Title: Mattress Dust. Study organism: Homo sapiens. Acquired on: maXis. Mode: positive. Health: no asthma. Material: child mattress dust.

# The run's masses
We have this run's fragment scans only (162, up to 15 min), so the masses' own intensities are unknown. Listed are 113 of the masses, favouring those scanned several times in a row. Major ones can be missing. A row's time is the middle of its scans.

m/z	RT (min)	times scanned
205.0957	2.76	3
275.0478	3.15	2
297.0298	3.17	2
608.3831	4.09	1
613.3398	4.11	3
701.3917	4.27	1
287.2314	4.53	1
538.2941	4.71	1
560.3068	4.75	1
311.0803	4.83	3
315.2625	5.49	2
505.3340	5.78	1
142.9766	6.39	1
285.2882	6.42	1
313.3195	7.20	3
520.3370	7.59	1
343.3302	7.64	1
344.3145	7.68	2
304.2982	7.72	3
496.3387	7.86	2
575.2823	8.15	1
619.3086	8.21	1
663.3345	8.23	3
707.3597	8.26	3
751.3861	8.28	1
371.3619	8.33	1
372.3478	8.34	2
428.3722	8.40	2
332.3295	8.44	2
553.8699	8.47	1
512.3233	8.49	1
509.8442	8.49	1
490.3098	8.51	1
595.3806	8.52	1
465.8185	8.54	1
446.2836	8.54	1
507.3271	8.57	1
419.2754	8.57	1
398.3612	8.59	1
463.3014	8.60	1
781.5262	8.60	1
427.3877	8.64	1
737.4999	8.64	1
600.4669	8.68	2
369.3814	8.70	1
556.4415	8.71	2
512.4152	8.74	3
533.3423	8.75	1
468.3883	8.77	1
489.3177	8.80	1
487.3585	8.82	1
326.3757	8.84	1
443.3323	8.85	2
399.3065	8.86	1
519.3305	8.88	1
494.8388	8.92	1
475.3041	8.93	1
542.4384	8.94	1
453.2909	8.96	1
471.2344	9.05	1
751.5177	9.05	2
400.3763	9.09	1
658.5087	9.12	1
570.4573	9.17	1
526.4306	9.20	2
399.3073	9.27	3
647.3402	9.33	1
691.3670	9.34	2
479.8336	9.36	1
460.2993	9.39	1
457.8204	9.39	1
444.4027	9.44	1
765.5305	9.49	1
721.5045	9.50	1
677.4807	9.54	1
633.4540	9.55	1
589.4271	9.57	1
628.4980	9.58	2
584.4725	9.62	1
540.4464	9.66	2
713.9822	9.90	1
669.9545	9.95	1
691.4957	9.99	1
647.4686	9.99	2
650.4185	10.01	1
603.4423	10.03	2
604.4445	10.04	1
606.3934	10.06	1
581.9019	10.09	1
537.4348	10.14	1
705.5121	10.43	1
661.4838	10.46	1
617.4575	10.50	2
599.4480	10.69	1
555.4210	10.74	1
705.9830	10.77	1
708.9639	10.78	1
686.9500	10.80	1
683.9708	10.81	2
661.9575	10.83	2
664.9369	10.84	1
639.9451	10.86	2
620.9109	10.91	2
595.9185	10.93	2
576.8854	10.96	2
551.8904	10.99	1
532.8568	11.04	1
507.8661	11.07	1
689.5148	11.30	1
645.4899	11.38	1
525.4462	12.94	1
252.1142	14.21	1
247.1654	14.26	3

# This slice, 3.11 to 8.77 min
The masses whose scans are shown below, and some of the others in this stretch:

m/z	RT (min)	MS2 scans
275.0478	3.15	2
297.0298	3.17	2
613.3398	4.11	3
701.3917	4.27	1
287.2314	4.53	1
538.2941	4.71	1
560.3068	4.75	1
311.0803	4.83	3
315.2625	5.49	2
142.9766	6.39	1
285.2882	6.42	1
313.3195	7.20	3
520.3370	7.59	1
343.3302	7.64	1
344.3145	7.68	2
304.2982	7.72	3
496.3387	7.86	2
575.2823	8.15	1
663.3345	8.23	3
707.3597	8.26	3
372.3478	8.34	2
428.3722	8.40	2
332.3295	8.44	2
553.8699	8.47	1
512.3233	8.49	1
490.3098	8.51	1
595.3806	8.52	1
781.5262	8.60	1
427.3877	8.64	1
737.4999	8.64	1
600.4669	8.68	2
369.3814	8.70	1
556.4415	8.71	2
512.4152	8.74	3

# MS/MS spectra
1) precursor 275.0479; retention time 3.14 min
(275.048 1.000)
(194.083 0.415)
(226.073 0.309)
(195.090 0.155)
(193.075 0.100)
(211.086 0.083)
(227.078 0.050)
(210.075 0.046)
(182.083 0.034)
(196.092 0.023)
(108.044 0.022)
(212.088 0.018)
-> [M+H]+, C13H10N2O3S, O=S(=O)(O)c1ccc2[nH]c(-c3ccccc3)nc2c1, Ensulizole [level 2].
Fragment ions:
108.044 = C6H6NO+
193.075 = C13H9N2+
195.090 = C13H11N2+
211.086 = C13H11N2O+
275.048 = C13H11N2O3S+ precursor

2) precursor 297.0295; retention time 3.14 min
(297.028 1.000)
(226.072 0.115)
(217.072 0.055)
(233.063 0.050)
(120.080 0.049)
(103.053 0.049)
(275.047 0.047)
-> Appears at about the same time as scan 1, and the two masses fit one molecule, C13H10N2O3S, as [M+H]+ there and [M+Na]+ here. [M+Na]+ of C13H10N2O3S, probably Ensulizole, O=S(=O)(O)c1ccc2nc(-c3ccccc3)[nH]c2c1. (p = 0.82). Likely class: Benzimidazoles. A better scan would help confirm this.
Fragment ions:
217.072 = C13H10N2Na+
297.028 = C13H10N2NaO3S+ precursor
Possible structures for C13H10N2O3S [M+Na]+ (probability):
0.82 Ensulizole, O=S(=O)(O)c1ccc2nc(-c3ccccc3)[nH]c2c1
0.18 not listed

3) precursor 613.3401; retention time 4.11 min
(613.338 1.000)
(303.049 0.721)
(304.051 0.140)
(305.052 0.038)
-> Ion formula C26H54NaO14+; adduct and structure open. This ion alone may not settle the call.

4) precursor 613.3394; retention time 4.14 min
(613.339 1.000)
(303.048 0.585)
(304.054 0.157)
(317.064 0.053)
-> Tentatively HO-PEG13-OH, OCCOCCOCCOCCOCCOCCOCCOCCOCCOCCOCCOCCOCCO (C26H54O14, [M+Na]+). (p = 0.69) Likely class: Organooxygen compounds. This ion alone may not settle the call.

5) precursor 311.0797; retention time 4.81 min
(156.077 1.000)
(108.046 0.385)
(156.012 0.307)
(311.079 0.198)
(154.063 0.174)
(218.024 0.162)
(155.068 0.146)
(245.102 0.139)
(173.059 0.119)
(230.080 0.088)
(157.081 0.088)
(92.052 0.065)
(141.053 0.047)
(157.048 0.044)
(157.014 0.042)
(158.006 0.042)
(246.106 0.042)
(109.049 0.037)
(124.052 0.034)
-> [M+H]+ of C12H14N4O4S, probably Sulfadimethoxine, COc1cc(NS(=O)(=O)c2ccc(N)cc2)nc(OC)n1. (p = 0.79). Likely class: Benzene and substituted derivatives.
Fragment ions:
92.052 = C3H10NS+
108.046 = C6H6NO+
156.012 = C6H6NO2S+
156.077 = C6H10N3O2+
245.102 = C12H13N4O2+
311.079 = C12H15N4O4S+ precursor
Possible structures for C12H14N4O4S [M+H]+ (probability):
0.79 Sulfadimethoxine, COc1cc(NS(=O)(=O)c2ccc(N)cc2)nc(OC)n1
0.09 sulphamoprine, COc1cc(OC)nc(NS(=O)(=O)c2ccc(N)cc2)n1
0.05 Sulfadoxine, COc1ncnc(NS(=O)(=O)c2ccc(N)cc2)c1OC
0.07 not listed

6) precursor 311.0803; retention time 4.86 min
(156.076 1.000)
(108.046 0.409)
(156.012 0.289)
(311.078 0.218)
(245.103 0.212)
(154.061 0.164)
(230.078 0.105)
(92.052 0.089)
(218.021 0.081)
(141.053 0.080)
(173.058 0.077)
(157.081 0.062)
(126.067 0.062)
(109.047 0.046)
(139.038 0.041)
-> [M+H]+ of C12H14N4O4S, probably Sulfadimethoxine, COc1cc(NS(=O)(=O)c2ccc(N)cc2)nc(OC)n1. (p = 0.78). Likely class: Benzene and substituted derivatives.
Fragment ions:
92.052 = C3H10NS+
126.067 = C5H8N3O+
139.038 = C7H7O3+
154.061 = C6H8N3O2+
156.012 = C6H6NO2S+
156.076 = C6H10N3O2+
245.103 = C12H13N4O2+
311.078 = C12H15N4O4S+ precursor
Possible structures for C12H14N4O4S [M+H]+ (probability):
0.78 Sulfadimethoxine, COc1cc(NS(=O)(=O)c2ccc(N)cc2)nc(OC)n1
0.09 sulphamoprine, COc1cc(OC)nc(NS(=O)(=O)c2ccc(N)cc2)n1
0.05 Sulfadoxine, COc1ncnc(NS(=O)(=O)c2ccc(N)cc2)c1OC
0.08 not listed

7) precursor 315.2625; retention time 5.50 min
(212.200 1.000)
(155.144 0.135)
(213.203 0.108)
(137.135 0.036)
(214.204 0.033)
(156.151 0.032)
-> Tentatively 2-[3-(decanoylamino)propyl-dimethylazaniumyl]acetate, CCCCCCCCCC(=O)NCCC[N+](C)(C)CC(=O)[O-] (C17H34N2O3, [M+H]+). (p = 0.54).
Fragment ions:
155.144 = C10H19O+
212.200 = C13H26NO+
Possible structures for C17H34N2O3 [M+H]+ (probability):
0.54 2-[3-(decanoylamino)propyl-dimethylazaniumyl]acetate, CCCCCCCCCC(=O)NCCC[N+](C)(C)CC(=O)[O-]
0.46 not listed

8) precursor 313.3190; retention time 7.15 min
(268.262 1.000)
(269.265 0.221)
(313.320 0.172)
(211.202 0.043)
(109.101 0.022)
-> [M+H]+ of C19H40N2O; probably N-[3-(dimethylamino)propyl]tetradecanamide, CCCCCCCCCCCCCC(=O)NCCCN(C)C or a near isomer. (p = 0.81).
Fragment ions:
268.262 = C17H34NO+
313.320 = C19H41N2O+ precursor

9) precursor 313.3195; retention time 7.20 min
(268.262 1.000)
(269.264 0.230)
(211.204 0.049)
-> [M+H]+ of C19H40N2O; probably N-[3-(dimethylamino)propyl]tetradecanamide, CCCCCCCCCCCCCC(=O)NCCCN(C)C or a near isomer. (p = 0.81). Likely class: Fatty Acyls.
Fragment ions:
211.204 = C14H27O+
268.262 = C17H34NO+

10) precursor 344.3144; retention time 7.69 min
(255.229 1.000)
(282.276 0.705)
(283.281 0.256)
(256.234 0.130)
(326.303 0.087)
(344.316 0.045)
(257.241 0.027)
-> Best ion formula, uncertain: C20H42NO3+. (p = 0.74).
Fragment ions:
255.229 = C16H31O2+
282.276 = C18H36NO+
326.303 = C20H40NO2+
344.316 = C20H42NO3+ precursor

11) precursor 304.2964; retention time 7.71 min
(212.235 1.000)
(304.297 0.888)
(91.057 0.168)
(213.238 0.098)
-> [M]+ of C21H38N; probably Benzododecinium, CCCCCCCCCCCC[N+](C)(C)Cc1ccccc1 or a near isomer. A better scan would help confirm this. (p = 0.87).
Fragment ions:
212.235 = C14H30N+
304.297 = C21H38N+ precursor

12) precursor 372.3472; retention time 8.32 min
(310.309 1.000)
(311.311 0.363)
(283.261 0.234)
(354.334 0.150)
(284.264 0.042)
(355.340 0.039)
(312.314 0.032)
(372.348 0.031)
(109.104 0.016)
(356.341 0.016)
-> Likely formula C22H45NO3 ([M+H]+, ion C22H46NO3+). (p = 0.79).
Fragment ions:
283.261 = C18H35O2+
310.309 = C20H40NO+
354.334 = C22H44NO2+
372.348 = C22H46NO3+ precursor
Possible structures for C22H46NO3 [M]+ (probability):
0.11 2-hexadecanoyloxyethyl-(2-hydroxyethyl)-dimethylazanium, CCCCCCCCCCCCCCCC(=O)OCC[N+](C)(C)CCO
0.89 not listed

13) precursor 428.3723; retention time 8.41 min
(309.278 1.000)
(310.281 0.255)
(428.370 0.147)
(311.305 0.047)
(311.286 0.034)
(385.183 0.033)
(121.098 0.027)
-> Ion formula C25H50NO4+; adduct and structure open. A better scan would help confirm this. (p = 0.97).
Fragment ions:
309.278 = C20H37O2+
428.370 = C25H50NO4+ precursor
Possible structures for C25H50NO4 [M]+ (probability):
0.17 CCCCCCCCC=CCCCCCCCC(=O)OCC[N+](C)(CCO)CCO
0.83 not listed

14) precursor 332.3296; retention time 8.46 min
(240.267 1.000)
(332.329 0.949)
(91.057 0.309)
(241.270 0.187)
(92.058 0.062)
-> [M]+ of C23H42N; a weak lead is dodecyl-[(4-ethylphenyl)methyl]-dimethylazanium, CCCCCCCCCCCC[N+](C)(C)Cc1ccc(CC)cc1 or something close to it. A better scan would help confirm this. (p = 0.54).
Fragment ions:
240.267 = C16H34N+
332.329 = C23H42N+ precursor

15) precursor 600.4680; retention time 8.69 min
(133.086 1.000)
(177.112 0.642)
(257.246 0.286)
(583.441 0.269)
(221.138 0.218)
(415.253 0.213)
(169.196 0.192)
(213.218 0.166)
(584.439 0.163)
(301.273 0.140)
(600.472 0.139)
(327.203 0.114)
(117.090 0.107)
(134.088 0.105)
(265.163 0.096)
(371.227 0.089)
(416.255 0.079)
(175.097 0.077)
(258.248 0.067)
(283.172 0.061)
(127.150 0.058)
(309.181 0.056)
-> [M+NH4]+ of C30H62O10; a weak lead is Polidocanol, CCCCCCCCCCCCOCCOCCOCCOCCOCCOCCOCCOCCOCCO or something close to it. (p = 0.58). Likely class: Organooxygen compounds.
Fragment ions:
117.090 = C6H13O2+
127.150 = C9H19+
169.196 = C12H25+
175.097 = C8H15O4+
221.138 = C10H21O5+
257.246 = C16H33O2+
265.163 = C12H25O6+
301.273 = C18H37O3+
327.203 = C14H31O8+
371.227 = C16H35O9+
415.253 = C18H39O10+
583.441 = C30H63O10+
584.439 = C29H62NO10+
600.472 = C30H66NO10+ precursor

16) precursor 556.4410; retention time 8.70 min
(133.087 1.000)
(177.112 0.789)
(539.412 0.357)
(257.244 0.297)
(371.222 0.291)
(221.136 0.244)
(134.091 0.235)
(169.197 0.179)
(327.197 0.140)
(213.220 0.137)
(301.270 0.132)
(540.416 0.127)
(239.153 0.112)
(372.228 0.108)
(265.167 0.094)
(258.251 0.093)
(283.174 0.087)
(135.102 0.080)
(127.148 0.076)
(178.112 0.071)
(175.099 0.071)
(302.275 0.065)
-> [M+NH4]+ of C28H58O9; a weak lead is Octaethylene glycol monododecyl ether, CCCCCCCCCCCCOCCOCCOCCOCCOCCOCCOCCOCCO or something close to it. (p = 0.60).
Fragment ions:
127.148 = C9H19+
135.102 = C6H15O3+
169.197 = C12H25+
213.220 = C14H29O+
221.136 = C10H21O5+
257.244 = C16H33O2+
283.174 = C12H27O7+
301.270 = C18H37O3+
327.197 = C14H31O8+
539.412 = C28H59O9+

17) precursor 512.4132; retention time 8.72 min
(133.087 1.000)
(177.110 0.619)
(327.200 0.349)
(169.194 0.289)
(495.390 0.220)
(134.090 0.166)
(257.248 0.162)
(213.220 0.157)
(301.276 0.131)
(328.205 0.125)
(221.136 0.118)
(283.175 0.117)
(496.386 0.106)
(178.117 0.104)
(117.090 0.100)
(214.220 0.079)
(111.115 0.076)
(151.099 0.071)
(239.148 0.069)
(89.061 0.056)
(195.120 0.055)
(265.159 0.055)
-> [M+NH4]+ of C26H54O8; a weak lead is Dodecylheptaglycol, CCCCCCCCCCCCOCCOCCOCCOCCOCCOCCOCCO or something close to it. (p = 0.64).
Fragment ions:
89.061 = C4H9O2+
117.090 = C6H13O2+
169.194 = C12H25+
213.220 = C14H29O+
221.136 = C10H21O5+
239.148 = C10H23O6+
257.248 = C16H33O2+
283.175 = C12H27O7+
327.200 = C14H31O8+
495.390 = C26H55O8+
496.386 = C25H54NO8+

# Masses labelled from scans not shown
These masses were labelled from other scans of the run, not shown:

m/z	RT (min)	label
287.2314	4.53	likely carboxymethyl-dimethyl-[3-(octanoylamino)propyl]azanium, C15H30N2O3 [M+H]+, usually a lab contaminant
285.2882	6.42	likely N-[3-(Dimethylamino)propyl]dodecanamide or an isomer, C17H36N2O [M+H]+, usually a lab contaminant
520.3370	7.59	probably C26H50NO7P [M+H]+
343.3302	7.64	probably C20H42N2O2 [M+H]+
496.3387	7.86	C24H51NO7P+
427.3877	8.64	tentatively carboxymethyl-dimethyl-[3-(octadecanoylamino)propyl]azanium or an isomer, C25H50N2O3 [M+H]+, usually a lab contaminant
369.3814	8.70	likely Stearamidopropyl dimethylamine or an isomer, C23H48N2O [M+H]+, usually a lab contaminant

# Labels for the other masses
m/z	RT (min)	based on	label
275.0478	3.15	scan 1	putatively Ensulizole, C13H10N2O3S [M+H]+, usually a lab contaminant
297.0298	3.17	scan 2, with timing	probably [M+Na]+ of the molecule that gives 275.0478 (putatively Ensulizole), usually a lab contaminant
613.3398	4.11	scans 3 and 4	tentatively HO-PEG13-OH, C26H54O14 [M+Na]+, usually a lab contaminant
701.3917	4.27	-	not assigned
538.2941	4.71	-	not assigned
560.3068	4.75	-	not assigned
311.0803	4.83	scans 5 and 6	likely Sulfadimethoxine, C12H14N4O4S [M+H]+, often an added standard
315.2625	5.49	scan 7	tentatively 2-[3-(decanoylamino)propyl-dimethylazaniumyl]acetate, C17H34N2O3 [M+H]+, usually a lab contaminant
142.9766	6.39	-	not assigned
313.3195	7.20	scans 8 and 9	likely N-[3-(dimethylamino)propyl]tetradecanamide or an isomer, C19H40N2O [M+H]+, usually a lab contaminant
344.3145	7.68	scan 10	tentatively C20H42NO3+
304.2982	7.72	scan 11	likely Benzododecinium or an isomer, C21H38N [M]+, usually a lab contaminant
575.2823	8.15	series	likely an ethoxylated polymer, one of a series with steps of C2H4O
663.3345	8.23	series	likely an ethoxylated polymer, one of a series with steps of C2H4O
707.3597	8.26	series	likely an ethoxylated polymer, one of a series with steps of C2H4O
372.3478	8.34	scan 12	probably C22H45NO3 [M+H]+
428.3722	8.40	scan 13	probably C25H50NO4+
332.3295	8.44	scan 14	tentatively dodecyl-[(4-ethylphenyl)methyl]-dimethylazanium or an isomer, C23H42N [M]+, usually a lab contaminant
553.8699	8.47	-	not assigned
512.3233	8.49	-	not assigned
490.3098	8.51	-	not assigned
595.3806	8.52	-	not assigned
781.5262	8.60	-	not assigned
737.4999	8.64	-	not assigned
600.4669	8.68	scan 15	tentatively Polidocanol or an isomer, C30H62O10 [M+NH4]+, usually a lab contaminant
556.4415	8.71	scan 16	tentatively Octaethylene glycol monododecyl ether or an isomer, C28H58O9 [M+NH4]+, usually a lab contaminant
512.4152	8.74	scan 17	tentatively Dodecylheptaglycol or an isomer, C26H54O8 [M+NH4]+, usually a lab contaminant

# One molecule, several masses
- At 3.15 min, 2 masses probably come from one molecule, putatively Ensulizole (C13H10N2O3S), usually a lab contaminant: 275.0478 [M+H]+ and 297.0298 [M+Na]+.